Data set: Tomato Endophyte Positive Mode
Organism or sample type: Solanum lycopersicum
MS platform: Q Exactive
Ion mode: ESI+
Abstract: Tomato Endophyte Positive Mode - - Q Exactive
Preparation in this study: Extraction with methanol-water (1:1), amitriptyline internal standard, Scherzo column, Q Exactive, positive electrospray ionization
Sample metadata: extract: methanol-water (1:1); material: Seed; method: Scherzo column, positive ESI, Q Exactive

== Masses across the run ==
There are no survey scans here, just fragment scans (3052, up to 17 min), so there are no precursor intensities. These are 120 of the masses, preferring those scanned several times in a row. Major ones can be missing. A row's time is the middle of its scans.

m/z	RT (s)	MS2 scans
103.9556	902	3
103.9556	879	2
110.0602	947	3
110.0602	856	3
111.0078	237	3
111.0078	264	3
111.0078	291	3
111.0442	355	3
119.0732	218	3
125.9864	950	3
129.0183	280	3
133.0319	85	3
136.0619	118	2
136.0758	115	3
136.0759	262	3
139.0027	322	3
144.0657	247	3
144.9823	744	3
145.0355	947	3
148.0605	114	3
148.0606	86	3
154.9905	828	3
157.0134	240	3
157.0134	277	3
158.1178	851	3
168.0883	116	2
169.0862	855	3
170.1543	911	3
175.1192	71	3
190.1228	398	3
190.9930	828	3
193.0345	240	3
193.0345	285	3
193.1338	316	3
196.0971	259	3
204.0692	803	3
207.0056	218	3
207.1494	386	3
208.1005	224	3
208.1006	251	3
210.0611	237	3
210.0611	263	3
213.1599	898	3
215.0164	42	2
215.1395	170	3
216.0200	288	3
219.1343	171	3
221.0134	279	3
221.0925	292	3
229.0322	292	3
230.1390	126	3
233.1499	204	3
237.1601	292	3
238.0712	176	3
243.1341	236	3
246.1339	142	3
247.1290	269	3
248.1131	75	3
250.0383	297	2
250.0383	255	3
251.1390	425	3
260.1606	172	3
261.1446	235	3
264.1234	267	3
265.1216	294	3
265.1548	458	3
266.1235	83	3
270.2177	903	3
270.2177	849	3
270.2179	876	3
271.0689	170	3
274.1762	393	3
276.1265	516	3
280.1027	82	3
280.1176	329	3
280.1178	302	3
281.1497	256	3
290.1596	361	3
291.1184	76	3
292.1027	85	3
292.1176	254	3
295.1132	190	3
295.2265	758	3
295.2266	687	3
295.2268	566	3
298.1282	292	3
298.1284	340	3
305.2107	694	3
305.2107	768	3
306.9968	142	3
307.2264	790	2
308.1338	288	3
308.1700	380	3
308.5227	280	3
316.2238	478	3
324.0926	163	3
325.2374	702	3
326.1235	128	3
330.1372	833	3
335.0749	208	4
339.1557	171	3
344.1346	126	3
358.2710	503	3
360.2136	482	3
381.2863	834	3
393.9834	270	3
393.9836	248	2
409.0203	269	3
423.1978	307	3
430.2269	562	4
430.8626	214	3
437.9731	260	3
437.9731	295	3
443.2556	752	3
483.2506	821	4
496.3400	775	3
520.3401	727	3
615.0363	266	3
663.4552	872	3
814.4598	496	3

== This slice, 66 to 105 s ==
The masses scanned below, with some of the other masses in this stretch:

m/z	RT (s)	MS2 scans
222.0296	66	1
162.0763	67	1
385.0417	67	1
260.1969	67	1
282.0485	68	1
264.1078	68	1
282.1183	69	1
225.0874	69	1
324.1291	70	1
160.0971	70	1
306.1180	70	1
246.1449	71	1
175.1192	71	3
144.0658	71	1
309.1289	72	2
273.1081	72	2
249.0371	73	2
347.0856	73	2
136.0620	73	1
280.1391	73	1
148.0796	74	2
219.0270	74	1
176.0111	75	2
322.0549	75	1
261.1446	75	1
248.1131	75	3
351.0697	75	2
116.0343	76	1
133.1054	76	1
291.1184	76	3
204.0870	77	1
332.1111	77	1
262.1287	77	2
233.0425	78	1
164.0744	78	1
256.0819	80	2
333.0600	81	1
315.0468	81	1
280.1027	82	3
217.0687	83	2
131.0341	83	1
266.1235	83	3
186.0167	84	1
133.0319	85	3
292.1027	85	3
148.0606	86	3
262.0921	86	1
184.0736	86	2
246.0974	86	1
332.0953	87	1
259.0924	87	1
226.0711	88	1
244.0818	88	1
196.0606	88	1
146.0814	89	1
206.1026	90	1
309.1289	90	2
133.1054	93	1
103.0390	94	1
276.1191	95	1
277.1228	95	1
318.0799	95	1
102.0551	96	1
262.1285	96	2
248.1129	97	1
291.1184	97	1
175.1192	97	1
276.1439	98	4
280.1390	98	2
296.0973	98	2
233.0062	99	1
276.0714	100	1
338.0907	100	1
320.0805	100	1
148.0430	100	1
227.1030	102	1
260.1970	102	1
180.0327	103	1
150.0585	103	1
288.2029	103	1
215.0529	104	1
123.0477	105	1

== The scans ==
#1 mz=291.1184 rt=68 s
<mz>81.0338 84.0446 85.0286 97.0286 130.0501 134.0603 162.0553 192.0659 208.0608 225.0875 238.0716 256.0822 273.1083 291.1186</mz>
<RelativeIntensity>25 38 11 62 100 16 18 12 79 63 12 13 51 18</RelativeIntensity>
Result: C11H19N2O7+; most likely C11H18N2O7 as [M+H]+. No structure assigned. Likely class: Carboxylic acids and derivatives.
Peaks:
81.0338: C5H5O+
84.0446: C4H6NO+
85.0286: C4H5O2+
97.0286: C5H5O2+
130.0501: C5H8NO3+
134.0603: C8H8NO+
162.0553: C9H8NO2+
192.0659: C10H10NO3+
208.0608: C10H10NO4+
225.0875: C10H13N2O4+
238.0716: C11H12NO5+ (loss of 2 H2O + NH3)
256.0822: C11H14NO6+ (loss of H2O + NH3)
273.1083: C11H17N2O6+ (loss of H2O)
291.1186: C11H19N2O7+ (precursor)
Candidates, with the chance of each:
Chrysopine, NC(=O)CCC1NCC2(OCC(O)C(O)C2O)OC1=O as [M+H]+, p=25%
NC(=O)CCC(NCC(=O)C(O)C(O)C(O)CO)C(=O)O as [M+H-H2O]+, p=21%
other, p=54%

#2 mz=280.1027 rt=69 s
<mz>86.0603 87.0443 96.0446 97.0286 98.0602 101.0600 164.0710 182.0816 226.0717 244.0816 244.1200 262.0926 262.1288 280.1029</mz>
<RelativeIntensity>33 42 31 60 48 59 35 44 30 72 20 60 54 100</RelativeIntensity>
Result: C10H18NO8+; most likely C10H17NO8 as [M+H]+. No structure assigned.
Peaks:
86.0603: C4H8NO+
87.0443: C4H7O2+
96.0446: C5H6NO+
97.0286: C5H5O2+
98.0602: C5H8NO+
101.0600: C5H9O2+
164.0710: C9H10NO2+
182.0816: C9H12NO3+
226.0717: C10H12NO5+ (loss of 3 H2O)
244.0816: C10H14NO6+ (loss of 2 H2O)
262.0926: C10H16NO7+ (loss of H2O)
280.1029: C10H18NO8+ (precursor)
Candidates for C10H17NO8 [M+H]+, with the chance of each:
O=C(O)CCCNC(=O)C1OC(O)C(O)C(O)C1O (in silico), p=12%
other, p=88%

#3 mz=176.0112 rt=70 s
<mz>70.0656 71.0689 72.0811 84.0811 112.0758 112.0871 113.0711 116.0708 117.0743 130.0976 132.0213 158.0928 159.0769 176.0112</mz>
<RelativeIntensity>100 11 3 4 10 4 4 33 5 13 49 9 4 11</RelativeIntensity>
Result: Neutral losses: CO2 to 132.0213.

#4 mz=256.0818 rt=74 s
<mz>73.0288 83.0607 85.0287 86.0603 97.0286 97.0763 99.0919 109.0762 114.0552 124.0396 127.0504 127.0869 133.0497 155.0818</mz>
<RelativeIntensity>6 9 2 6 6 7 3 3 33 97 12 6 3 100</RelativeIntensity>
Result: The ion is C11H14NO6+.
Peaks:
73.0288: C3H5O2+
86.0603: C4H8NO+
97.0286: C5H5O2+
114.0552: C5H8NO2+
124.0396: C6H6NO2+

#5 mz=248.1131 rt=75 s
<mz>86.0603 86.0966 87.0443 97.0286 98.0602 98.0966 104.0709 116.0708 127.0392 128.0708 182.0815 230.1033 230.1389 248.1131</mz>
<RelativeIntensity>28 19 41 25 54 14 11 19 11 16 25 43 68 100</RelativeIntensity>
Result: The ion is C10H18NO6+. Likely class: Carboxylic acids and derivatives.
Peaks:
86.0603: C4H8NO+
86.0966: C5H12N+
87.0443: C4H7O2+
97.0286: C5H5O2+
98.0602: C5H8NO+
98.0966: C6H12N+
104.0709: C4H10NO2+
116.0708: C5H10NO2+
127.0392: C6H7O3+
128.0708: C6H10NO2+
182.0815: C9H12NO3+
230.1033: C10H16NO5+ (loss of H2O)
248.1131: C10H18NO6+ (precursor)

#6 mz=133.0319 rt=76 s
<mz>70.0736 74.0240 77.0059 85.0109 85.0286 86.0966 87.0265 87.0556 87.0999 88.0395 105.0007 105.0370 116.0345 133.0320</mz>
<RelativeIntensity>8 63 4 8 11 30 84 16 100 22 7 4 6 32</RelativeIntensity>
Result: Neutral losses: CH2O2 to 87.0265, CH4S to 85.0286. Small ions: 87.0556 C3H7N2O+, 85.0286 C4H5O2+.

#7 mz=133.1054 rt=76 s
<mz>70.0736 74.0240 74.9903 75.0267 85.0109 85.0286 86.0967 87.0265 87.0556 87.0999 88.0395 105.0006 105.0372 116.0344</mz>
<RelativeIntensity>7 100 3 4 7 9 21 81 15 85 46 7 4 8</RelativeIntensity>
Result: The ion is C6H14NO2+. The selected precursor is its M+1 isotope peak.

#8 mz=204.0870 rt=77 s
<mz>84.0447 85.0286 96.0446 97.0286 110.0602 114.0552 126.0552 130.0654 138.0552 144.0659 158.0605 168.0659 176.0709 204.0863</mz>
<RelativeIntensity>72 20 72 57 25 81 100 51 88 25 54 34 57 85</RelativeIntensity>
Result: [M+H-H2O]+ of C8H15NO6; a weak lead is N-acetylglucosamine, CC(=O)NC1C(O)OC(CO)C(O)C1O or something close to it. Likely class: Organooxygen compounds.
Peaks:
84.0447: C4H6NO+
85.0286: C4H5O2+
96.0446: C5H6NO+
97.0286: C5H5O2+
110.0602: C6H8NO+ (loss of C2H6O4)
114.0552: C5H8NO2+ (loss of C3H6O3)
126.0552: C6H8NO2+ (loss of C2H6O3)
138.0552: C7H8NO2+
144.0659: C6H10NO3+ (loss of C2H4O2)
168.0659: C8H10NO3+ (loss of 2 H2O)
204.0863: C8H14NO5+ (precursor)
Candidates, with the chance of each:
N-acetylglucosamine, CC(=O)NC1C(O)OC(CO)C(O)C1O as [M+H-H2O]+, p=35%
N-Acetyl-D-Mannosamine, CC(=O)NC(C=O)C(O)C(O)C(O)CO as [M+H-H2O]+, p=8%
CC1=NC2C(O1)OC(CO)C(O)C2O as [M+H]+, p=5%
CC(=O)NC1C(O)C(O)OC(CO)C1O as [M+H-H2O]+, p=3%
other, p=49%

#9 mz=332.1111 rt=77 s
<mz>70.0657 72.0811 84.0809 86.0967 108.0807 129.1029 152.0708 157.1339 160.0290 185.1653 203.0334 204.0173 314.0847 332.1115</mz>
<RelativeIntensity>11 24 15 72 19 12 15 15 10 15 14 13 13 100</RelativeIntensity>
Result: Best ion formula, uncertain: C12H23KNO7+. This ion alone may not settle the call.
Peaks:
70.0657: C4H8N+
72.0811: C4H10N+
84.0809: C5H10N+
86.0967: C5H12N+
108.0807: C7H10N+
152.0708: C8H10NO2+
160.0290: C8H9KO+•
332.1115: C12H23KNO7+ (precursor)

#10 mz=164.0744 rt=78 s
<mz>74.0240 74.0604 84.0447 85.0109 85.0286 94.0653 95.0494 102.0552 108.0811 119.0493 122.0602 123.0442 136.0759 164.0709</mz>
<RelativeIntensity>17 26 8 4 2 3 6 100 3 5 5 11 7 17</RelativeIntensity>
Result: Likely S-methylmethionine, C[S+](C)CCC(N)C(=O)O (C6H14NO2S, [M]+). Likely class: Carboxylic acids and derivatives.
Peaks:
74.0240: C2H4NO2+ (loss of C4H10S)
74.0604: C3H8NO+ (loss of C3H6OS)
84.0447: C4H6NO+
95.0494: C6H7O+
102.0552: C4H8NO2+ (piece *CCC(N)C(=O)O)
Candidates for C6H14NO2S [M]+, with the chance of each:
S-methylmethionine, C[S+](C)CCC(N)C(=O)O, p=88%
other, p=12%

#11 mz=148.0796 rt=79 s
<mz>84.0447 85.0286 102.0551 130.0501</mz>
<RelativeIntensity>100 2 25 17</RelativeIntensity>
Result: Likely Glutamine, NC(=O)CCC(N)C(=O)O (C5H10N2O3, [M+H]+). The selected precursor is its M+1 isotope peak.

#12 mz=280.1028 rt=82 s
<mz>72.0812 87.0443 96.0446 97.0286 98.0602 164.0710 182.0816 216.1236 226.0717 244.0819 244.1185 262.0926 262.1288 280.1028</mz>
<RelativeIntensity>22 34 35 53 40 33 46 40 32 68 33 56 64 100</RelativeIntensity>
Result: Best ion formula, uncertain: C10H18NO8+.
Peaks:
72.0812: C4H10N+
87.0443: C4H7O2+
96.0446: C5H6NO+
97.0286: C5H5O2+
98.0602: C5H8NO+
164.0710: C9H10NO2+
182.0816: C9H12NO3+
226.0717: C10H12NO5+ (loss of 3 H2O)
244.0819: C10H14NO6+ (loss of 2 H2O)
262.0926: C10H16NO7+ (loss of H2O)
280.1028: C10H18NO8+ (precursor)
Candidates for C10H17NO8 [M+H]+, with the chance of each:
O=C(O)CCCNC(=O)C1OC(O)C(O)C(O)C1O (in silico), p=7%
O=CC(O)C(O)C(O)C(O)C(=O)NCCCC(=O)O (in silico), p=6%
other, p=87%

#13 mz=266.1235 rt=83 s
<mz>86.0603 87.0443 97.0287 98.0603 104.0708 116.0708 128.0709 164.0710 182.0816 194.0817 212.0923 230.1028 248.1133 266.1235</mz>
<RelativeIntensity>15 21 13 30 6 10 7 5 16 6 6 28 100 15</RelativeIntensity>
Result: The ion is C10H20NO7+. Likely class: Carboxylic acids and derivatives.
Peaks:
86.0603: C4H8NO+
87.0443: C4H7O2+
97.0287: C5H5O2+
98.0603: C5H8NO+
104.0708: C4H10NO2+
116.0708: C5H10NO2+
128.0709: C6H10NO2+
164.0710: C9H10NO2+
182.0816: C9H12NO3+
194.0817: C10H12NO3+
212.0923: C10H14NO4+ (loss of 3 H2O)
230.1028: C10H16NO5+ (loss of 2 H2O)
248.1133: C10H18NO6+ (loss of H2O)
266.1235: C10H20NO7+ (precursor)

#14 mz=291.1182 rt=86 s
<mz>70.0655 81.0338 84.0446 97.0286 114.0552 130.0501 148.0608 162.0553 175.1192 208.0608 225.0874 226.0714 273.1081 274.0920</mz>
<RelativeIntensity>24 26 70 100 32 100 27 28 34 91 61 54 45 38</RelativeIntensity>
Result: C11H19N2O7+; most likely C11H18N2O7 as [M+H]+. No structure assigned. Likely class: Carboxylic acids and derivatives.
Peaks:
70.0655: C4H8N+
81.0338: C5H5O+
84.0446: C4H6NO+
97.0286: C5H5O2+
114.0552: C5H8NO2+
130.0501: C5H8NO3+
148.0608: C5H10NO4+
162.0553: C9H8NO2+
208.0608: C10H10NO4+
225.0874: C10H13N2O4+
226.0714: C10H12NO5+
273.1081: C11H17N2O6+ (loss of H2O)
274.0920: C11H16NO7+ (loss of NH3)
Candidates, with the chance of each:
Chrysopine, NC(=O)CCC1NCC2(OCC(O)C(O)C2O)OC1=O as [M+H]+, p=25%
NC(=O)CCC(NCC(=O)C(O)C(O)C(O)CO)C(=O)O as [M+H-H2O]+, p=21%
other, p=54%

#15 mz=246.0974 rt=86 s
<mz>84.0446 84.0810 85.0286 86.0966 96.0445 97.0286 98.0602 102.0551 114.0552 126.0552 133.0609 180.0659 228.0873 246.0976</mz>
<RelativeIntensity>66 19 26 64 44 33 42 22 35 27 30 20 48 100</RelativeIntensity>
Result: The ion is C10H16NO6+.
Peaks:
84.0446: C4H6NO+
84.0810: C5H10N+
85.0286: C4H5O2+
86.0966: C5H12N+
96.0445: C5H6NO+
97.0286: C5H5O2+
98.0602: C5H8NO+
102.0551: C4H8NO2+
114.0552: C5H8NO2+
126.0552: C6H8NO2+
180.0659: C9H10NO3+
228.0873: C10H14NO5+ (loss of H2O)
246.0976: C10H16NO6+ (precursor)

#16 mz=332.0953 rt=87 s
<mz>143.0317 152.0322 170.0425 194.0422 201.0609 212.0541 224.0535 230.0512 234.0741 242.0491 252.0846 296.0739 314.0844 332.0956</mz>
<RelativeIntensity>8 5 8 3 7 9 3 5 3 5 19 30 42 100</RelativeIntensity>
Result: Level 3: C11H19NO9 | [M+Na]+ | O=CC(NC(CCC(=O)O)C(=O)O)C(O)C(O)C(O)CO or isomer.
Peaks:
143.0317: C4H8NaO4+
170.0425: C5H9NNaO4+
194.0422: C7H9NNaO4+
212.0541: C7H11NNaO5+
252.0846: C10H15NNaO5+ (loss of CH4O4)
314.0844: C11H17NNaO8+ (loss of H2O)
332.0956: C11H19NNaO9+ (precursor)

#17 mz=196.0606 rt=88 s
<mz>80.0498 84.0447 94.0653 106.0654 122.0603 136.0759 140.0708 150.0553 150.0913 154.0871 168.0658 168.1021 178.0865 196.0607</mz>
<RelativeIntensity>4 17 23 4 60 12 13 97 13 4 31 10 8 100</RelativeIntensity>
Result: The ion is C9H10NO4+.
Peaks:
80.0498: C5H6N+
84.0447: C4H6NO+
94.0653: C6H8N+
122.0603: C7H8NO+ (loss of C2H2O3)
140.0708: C7H10NO2+ (loss of C2O2)
150.0553: C8H8NO2+ (loss of CH2O2)
168.0658: C8H10NO3+ (loss of CO)
196.0607: C9H10NO4+ (precursor)

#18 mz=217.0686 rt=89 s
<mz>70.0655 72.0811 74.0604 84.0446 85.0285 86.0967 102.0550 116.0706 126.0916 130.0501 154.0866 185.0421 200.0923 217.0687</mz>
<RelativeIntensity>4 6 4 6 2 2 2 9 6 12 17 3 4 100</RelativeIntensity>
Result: Neutral losses: CH4O to 185.0421. Small ions: 84.0446 C4H6NO+, 74.0604 C3H8NO+, 70.0655 C4H8N+. Commonly read as 84.0446 (glutamate or glutamine fragment), 70.0655 (proline immonium), though other structures fit.

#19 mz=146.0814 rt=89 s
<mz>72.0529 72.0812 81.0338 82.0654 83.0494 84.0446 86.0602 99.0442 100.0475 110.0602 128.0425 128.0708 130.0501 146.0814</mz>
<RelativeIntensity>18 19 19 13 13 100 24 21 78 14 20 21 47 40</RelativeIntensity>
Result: The ion is C6H12NO3+.
Peaks:
72.0812: C4H10N+ (loss of C2H2O3)
81.0338: C5H5O+
82.0654: C5H8N+ (loss of CH2O2 + H2O)
83.0494: C5H7O+ (loss of CH5NO2)
84.0446: C4H6NO+ (loss of C2H6O2)
86.0602: C4H8NO+ (loss of C2H4O2)
99.0442: C5H7O2+ (loss of CH5NO)
110.0602: C6H8NO+ (loss of 2 H2O)
128.0708: C6H10NO2+ (loss of H2O)
130.0501: C5H8NO3+ (loss of CH4)
146.0814: C6H12NO3+ (precursor)

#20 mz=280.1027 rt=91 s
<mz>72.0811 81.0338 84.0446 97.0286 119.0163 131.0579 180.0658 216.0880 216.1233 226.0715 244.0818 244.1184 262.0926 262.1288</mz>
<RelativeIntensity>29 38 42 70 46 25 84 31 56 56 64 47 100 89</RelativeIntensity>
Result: C10H18NO8+; most likely C10H17NO8 as [M+H]+. No structure assigned. A better scan would help confirm this.
Peaks:
72.0811: C4H10N+
81.0338: C5H5O+
84.0446: C4H6NO+
97.0286: C5H5O2+
180.0658: C9H10NO3+
216.0880: C9H14NO5+ (loss of CH2O2 + H2O)
226.0715: C10H12NO5+ (loss of 3 H2O)
244.0818: C10H14NO6+ (loss of 2 H2O)
262.0926: C10H16NO7+ (loss of H2O)
Candidates for C10H17NO8 [M+H]+, with the chance of each:
O=C(O)CCC(NCC1(O)OCC(O)C1O)C(=O)O (in silico), p=6%
O=C(O)CCC(NCC(=O)C(O)C(O)CO)C(=O)O (in silico), p=3%
NC(CCC(=O)O)C(=O)OCC1OC(O)C(O)C1O, p=3%
other, p=88%

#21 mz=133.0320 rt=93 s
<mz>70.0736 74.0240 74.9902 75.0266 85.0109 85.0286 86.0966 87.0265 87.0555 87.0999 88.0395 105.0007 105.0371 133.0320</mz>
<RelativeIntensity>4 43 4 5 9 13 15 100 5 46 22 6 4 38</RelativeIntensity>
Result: Neutral losses: CH2O2 to 87.0265, CH4S to 85.0286. Small ions: 85.0286 C4H5O2+.

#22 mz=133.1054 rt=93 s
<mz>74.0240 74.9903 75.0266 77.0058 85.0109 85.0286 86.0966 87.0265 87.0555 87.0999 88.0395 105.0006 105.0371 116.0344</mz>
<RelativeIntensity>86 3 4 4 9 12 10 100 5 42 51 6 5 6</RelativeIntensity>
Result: The ion is C6H14NO2+. The selected precursor is its M+1 isotope peak.

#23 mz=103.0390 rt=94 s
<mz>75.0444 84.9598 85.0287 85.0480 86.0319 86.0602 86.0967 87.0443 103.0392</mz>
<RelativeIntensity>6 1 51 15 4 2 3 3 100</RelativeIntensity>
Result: C4H7O3+; most likely C4H6O3 as [M+H]+. No structure assigned.
Peaks:
75.0444: C3H7O2+ (loss of CO)
85.0287: C4H5O2+ (loss of H2O)
103.0392: C4H7O3+ (precursor)

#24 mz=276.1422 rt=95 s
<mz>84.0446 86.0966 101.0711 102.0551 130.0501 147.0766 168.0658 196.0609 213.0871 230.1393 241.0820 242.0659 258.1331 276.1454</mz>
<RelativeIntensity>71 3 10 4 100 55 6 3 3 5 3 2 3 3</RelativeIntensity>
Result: C12H22NO6+; most likely C12H21NO6 as [M+H]+. No structure assigned.
Peaks:
84.0446: C4H6NO+
102.0551: C4H8NO2+
130.0501: C5H8NO3+
230.1393: C11H20NO4+ (loss of CH2O2)
276.1454: C12H22NO6+ (precursor)

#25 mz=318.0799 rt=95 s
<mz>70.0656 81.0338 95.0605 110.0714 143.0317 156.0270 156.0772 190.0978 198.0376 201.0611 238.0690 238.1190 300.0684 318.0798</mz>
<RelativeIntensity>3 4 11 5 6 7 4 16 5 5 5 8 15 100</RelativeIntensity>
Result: The ion is C10H17NNaO9+.
Peaks:
70.0656: C4H8N+
81.0338: C5H5O+
143.0317: C4H8NaO4+
156.0270: C4H7NNaO4+
198.0376: C6H9NNaO5+
201.0611: C5H13O8+
238.0690: C9H13NNaO5+ (loss of CH4O4)
300.0684: C10H15NNaO8+ (loss of H2O)
318.0798: C10H17NNaO9+ (precursor)

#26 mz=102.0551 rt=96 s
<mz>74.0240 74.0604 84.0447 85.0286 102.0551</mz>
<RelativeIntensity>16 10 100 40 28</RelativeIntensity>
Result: The ion is C4H8NO2+. May be an in-source fragment.
Peaks:
74.0240: C2H4NO2+ (loss of C2H4)
74.0604: C3H8NO+ (loss of CO)
84.0447: C4H6NO+ (loss of H2O)
85.0286: C4H5O2+ (loss of NH3)
102.0551: C4H8NO2+ (precursor)

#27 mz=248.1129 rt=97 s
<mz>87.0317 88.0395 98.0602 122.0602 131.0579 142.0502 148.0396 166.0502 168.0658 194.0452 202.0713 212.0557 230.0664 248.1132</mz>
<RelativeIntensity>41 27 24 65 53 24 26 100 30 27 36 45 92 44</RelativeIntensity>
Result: C10H18NO6+; most likely C10H17NO6 as [M+H]+. No structure assigned.
Peaks:
88.0395: C3H6NO2+
98.0602: C5H8NO+
122.0602: C7H8NO+
142.0502: C6H8NO3+
148.0396: C8H6NO2+
166.0502: C8H8NO3+
168.0658: C8H10NO3+
202.0713: C8H12NO5+ (loss of C2H6O)
248.1132: C10H18NO6+ (precursor)
Candidates for C10H17NO6 [M+H]+, with the chance of each:
Linamarin, CC(C)(C#N)OC1OC(CO)C(O)C(O)C1O, p=10%
other, p=90%

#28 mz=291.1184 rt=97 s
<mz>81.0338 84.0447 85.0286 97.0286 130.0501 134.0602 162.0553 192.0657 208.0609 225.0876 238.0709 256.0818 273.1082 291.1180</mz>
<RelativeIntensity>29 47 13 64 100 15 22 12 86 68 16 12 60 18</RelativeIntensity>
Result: C11H19N2O7+; most likely C11H18N2O7 as [M+H]+. No structure assigned. Likely class: Carboxylic acids and derivatives.
Peaks:
81.0338: C5H5O+
84.0447: C4H6NO+
85.0286: C4H5O2+
97.0286: C5H5O2+
130.0501: C5H8NO3+
134.0602: C8H8NO+
162.0553: C9H8NO2+
192.0657: C10H10NO3+
208.0609: C10H10NO4+
225.0876: C10H13N2O4+
238.0709: C11H12NO5+ (loss of 2 H2O + NH3)
256.0818: C11H14NO6+ (loss of H2O + NH3)
273.1082: C11H17N2O6+ (loss of H2O)
291.1180: C11H19N2O7+ (precursor)
Candidates, with the chance of each:
Chrysopine, NC(=O)CCC1NCC2(OCC(O)C(O)C2O)OC1=O as [M+H]+, p=25%
NC(=O)CCC(NCC(=O)C(O)C(O)C(O)CO)C(=O)O as [M+H-H2O]+, p=21%
other, p=54%

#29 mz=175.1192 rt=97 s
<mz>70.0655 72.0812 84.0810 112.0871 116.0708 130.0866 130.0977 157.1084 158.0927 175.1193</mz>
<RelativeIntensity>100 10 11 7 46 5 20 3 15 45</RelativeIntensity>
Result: Likely Arginine, NC(N)=NCCCC(N)C(=O)O (C6H14N4O2, [M+H]+). Likely class: Carboxylic acids and derivatives.
Peaks:
70.0655: C4H8N+
72.0812: C4H10N+
84.0810: C5H10N+ (loss of CH5N3O2)
112.0871: C5H10N3+ (loss of CH5NO2)
116.0708: C5H10NO2+ (piece *CCCC(N)C(=O)O)
130.0977: C5H12N3O+ (loss of CH3NO)
158.0927: C6H12N3O2+ (loss of NH3)
175.1193: C6H15N4O2+ (precursor)
Candidates for C6H14N4O2 [M+H]+, with the chance of each:
Arginine, NC(N)=NCCCC(N)C(=O)O, p=83%
other, p=17%

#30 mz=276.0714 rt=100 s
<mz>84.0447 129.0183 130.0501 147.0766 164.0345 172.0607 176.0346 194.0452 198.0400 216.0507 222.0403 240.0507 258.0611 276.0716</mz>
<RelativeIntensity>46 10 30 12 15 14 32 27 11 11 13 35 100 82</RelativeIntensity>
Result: Best ion formula, uncertain: C10H14NO8+. Likely class: Carboxylic acids and derivatives.
Peaks:
84.0447: C4H6NO+
129.0183: C5H5O4+
130.0501: C5H8NO3+
164.0345: C8H6NO3+
172.0607: C7H10NO4+
176.0346: C9H6NO3+
194.0452: C9H8NO4+
198.0400: C8H8NO5+ (loss of C2H6O3)
216.0507: C8H10NO6+ (loss of C2H4O2)
222.0403: C10H8NO5+ (loss of 3 H2O)
240.0507: C10H10NO6+ (loss of 2 H2O)
258.0611: C10H12NO7+ (loss of H2O)
276.0716: C10H14NO8+ (precursor)

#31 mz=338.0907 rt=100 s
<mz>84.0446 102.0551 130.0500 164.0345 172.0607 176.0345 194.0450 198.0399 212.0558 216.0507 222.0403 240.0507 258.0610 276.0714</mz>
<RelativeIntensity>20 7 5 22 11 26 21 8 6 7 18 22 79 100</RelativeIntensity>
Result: Level 4: C12H20NO8S+.
Peaks:
84.0446: C4H6NO+
102.0551: C4H8NO2+
130.0500: C5H8NO3+
164.0345: C8H6NO3+
172.0607: C7H10NO4+
176.0345: C9H6NO3+
194.0450: C9H8NO4+
198.0399: C8H8NO5+
212.0558: C9H10NO5+
216.0507: C8H10NO6+
222.0403: C10H8NO5+
240.0507: C10H10NO6+
258.0610: C10H12NO7+
276.0714: C10H14NO8+ (loss of C2H6S)

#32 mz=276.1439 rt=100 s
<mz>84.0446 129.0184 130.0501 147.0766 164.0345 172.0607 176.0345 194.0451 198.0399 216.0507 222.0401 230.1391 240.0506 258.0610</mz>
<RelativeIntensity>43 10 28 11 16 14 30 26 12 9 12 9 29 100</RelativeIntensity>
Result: Best ion formula, uncertain: C12H22NO6+. A better scan would help confirm this. Much of the strong signal is not assigned to this ion.

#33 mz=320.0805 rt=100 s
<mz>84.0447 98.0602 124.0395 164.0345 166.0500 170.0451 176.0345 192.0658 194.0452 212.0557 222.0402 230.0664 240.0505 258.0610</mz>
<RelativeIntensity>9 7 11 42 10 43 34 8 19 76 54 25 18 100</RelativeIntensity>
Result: Precursor ion composition C12H18NO7S+; no structure assigned.
Peaks:
84.0447: C4H6NO+
98.0602: C5H8NO+
124.0395: C6H6NO2+
164.0345: C8H6NO3+
166.0500: C8H8NO3+
170.0451: C7H8NO4+
176.0345: C9H6NO3+
192.0658: C10H10NO3+
194.0452: C9H8NO4+
212.0557: C9H10NO5+
222.0402: C10H8NO5+
230.0664: C9H12NO6+ (loss of C3H6OS)
240.0505: C10H10NO6+
258.0610: C10H12NO7+ (loss of C2H6S)

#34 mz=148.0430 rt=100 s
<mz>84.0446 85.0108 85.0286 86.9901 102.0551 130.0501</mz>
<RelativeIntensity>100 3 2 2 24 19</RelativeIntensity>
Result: The ion is C5H10NO2S+. Likely class: Carboxylic acids and derivatives.
Peaks:
84.0446: C4H6NO+ (loss of CH4OS)
102.0551: C4H8NO2+ (loss of CH2S)

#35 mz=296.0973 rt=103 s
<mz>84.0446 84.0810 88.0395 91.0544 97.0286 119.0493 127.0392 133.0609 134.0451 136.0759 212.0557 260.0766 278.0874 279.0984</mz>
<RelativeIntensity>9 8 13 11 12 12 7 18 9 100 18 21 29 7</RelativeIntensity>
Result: Best ion formula, uncertain: C10H18NO9+.
Peaks:
84.0446: C4H6NO+
84.0810: C5H10N+
88.0395: C3H6NO2+
91.0544: C7H7+
97.0286: C5H5O2+
119.0493: C8H7O+
127.0392: C6H7O3+
134.0451: C4H8NO4+
136.0759: C8H10NO+
212.0557: C9H10NO5+
260.0766: C10H14NO7+ (loss of 2 H2O)
278.0874: C10H16NO8+ (loss of H2O)

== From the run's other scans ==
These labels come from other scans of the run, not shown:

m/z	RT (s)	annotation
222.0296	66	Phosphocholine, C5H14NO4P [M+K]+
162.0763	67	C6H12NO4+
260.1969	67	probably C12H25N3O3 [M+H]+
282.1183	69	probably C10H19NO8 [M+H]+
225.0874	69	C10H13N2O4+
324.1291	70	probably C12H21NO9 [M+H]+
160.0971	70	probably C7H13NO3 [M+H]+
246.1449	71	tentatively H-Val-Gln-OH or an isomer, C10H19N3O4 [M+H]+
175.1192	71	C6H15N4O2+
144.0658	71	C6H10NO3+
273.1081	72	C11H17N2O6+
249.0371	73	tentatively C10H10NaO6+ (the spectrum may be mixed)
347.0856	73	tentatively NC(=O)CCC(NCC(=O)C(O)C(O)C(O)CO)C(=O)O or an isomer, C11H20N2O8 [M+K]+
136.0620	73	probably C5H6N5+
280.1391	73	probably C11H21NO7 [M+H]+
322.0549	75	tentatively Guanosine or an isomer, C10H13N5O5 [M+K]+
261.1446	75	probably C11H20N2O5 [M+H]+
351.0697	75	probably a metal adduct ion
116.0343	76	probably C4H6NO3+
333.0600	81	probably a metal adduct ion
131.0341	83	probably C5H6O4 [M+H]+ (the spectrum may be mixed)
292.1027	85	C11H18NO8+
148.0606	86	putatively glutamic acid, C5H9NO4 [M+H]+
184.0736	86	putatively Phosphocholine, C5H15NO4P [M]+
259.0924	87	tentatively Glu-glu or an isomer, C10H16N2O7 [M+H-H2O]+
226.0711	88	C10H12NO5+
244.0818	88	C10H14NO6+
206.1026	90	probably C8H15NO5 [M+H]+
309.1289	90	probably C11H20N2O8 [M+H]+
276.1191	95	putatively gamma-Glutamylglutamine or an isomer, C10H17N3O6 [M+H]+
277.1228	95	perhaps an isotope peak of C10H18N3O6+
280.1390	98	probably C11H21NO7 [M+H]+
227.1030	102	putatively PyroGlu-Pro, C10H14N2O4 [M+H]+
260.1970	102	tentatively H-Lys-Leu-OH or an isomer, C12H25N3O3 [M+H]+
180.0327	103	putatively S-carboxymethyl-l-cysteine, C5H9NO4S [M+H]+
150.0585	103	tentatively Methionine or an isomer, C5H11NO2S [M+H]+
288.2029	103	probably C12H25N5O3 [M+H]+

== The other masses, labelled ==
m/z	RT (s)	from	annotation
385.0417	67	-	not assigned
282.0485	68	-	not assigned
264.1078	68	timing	probably [M+H-H2O]+ of the molecule that gives 282.1183 (C10H19NO8)
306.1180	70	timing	probably [M+H-H2O]+ of the molecule that gives 324.1291 (C12H21NO9)
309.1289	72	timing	probably [M+H]+ of the molecule that gives 347.0856 (tentatively NC(=O)CCC(NCC(=O)C(O)C(O)C(O)CO)C(=O)O or an isomer)
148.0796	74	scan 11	perhaps an isotope peak of C5H11N2O3+
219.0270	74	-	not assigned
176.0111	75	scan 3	not assigned
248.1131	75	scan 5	C10H18NO6+
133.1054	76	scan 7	perhaps an isotope peak of C6H14NO2+
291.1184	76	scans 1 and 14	probably C11H18N2O7 [M+H]+
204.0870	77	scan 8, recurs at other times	tentatively N-acetylglucosamine or an isomer, C8H15NO6 [M+H-H2O]+ (perhaps background, or a peak's tail)
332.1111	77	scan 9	tentatively C12H23KNO7+
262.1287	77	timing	probably [M+H-H2O]+ of the molecule that gives 280.1391 (C11H21NO7)
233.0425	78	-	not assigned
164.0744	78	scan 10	likely S-methylmethionine, C6H14NO2S [M]+
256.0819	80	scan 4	C11H14NO6+
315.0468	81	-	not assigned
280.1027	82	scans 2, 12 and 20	probably C10H17NO8 [M+H]+
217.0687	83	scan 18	not assigned
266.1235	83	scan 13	C10H20NO7+
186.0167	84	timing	probably [M+K]+ of the molecule that gives 148.0606 (putatively glutamic acid)
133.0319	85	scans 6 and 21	not assigned
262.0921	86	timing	probably [M+H-H2O]+ of the molecule that gives 280.1027 (C10H17NO8)
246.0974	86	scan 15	C10H16NO6+
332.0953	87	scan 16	tentatively O=CC(NC(CCC(=O)O)C(=O)O)C(O)C(O)C(O)CO or an isomer, C11H19NO9 [M+Na]+
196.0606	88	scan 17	C9H10NO4+
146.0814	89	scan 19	C6H12NO3+
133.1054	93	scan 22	perhaps an isotope peak of C6H14NO2+
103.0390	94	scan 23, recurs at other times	probably C4H6O3 [M+H]+ (perhaps background, or a peak's tail)
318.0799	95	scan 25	C10H17NNaO9+
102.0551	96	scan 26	C4H8NO2+
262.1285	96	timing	probably [M+H-H2O]+ of the molecule that gives 280.1390 (C11H21NO7)
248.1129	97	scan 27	probably C10H17NO6 [M+H]+
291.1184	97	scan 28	probably C11H18N2O7 [M+H]+
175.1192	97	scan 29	likely Arginine, C6H14N4O2 [M+H]+
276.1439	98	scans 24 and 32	probably C12H21NO6 [M+H]+
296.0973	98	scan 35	tentatively C10H18NO9+
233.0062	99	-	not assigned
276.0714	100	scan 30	tentatively C10H14NO8+
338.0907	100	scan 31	C12H20NO8S+
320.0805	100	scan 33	C12H18NO7S+
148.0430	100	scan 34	C5H10NO2S+
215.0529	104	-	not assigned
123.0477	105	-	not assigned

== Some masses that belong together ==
- At 69 s, 2 masses probably come from one molecule, C10H19NO8: 282.1183 [M+H]+ and 264.1078 [M+H-H2O]+.
- At 70 s, 2 masses probably come from one molecule, C12H21NO9: 324.1291 [M+H]+ and 306.1180 [M+H-H2O]+.
- At 73 s, 2 masses probably come from one molecule, tentatively NC(=O)CCC(NCC(=O)C(O)C(O)C(O)CO)C(=O)O or an isomer (C11H20N2O8): 347.0856 [M+K]+ and 309.1289 [M+H]+.
- At 73 s, 2 masses probably come from one molecule, C11H21NO7: 280.1391 [M+H]+ and 262.1287 [M+H-H2O]+.
- At 82 s, 2 masses probably come from one molecule, C10H17NO8: 280.1027 [M+H]+ and 262.0921 [M+H-H2O]+.
- At 86 s, 2 masses probably come from one molecule, putatively glutamic acid (C5H9NO4): 148.0606 [M+H]+ and 186.0167 [M+K]+.
- At 98 s, 2 masses probably come from one molecule, C11H21NO7: 280.1390 [M+H]+ and 262.1285 [M+H-H2O]+.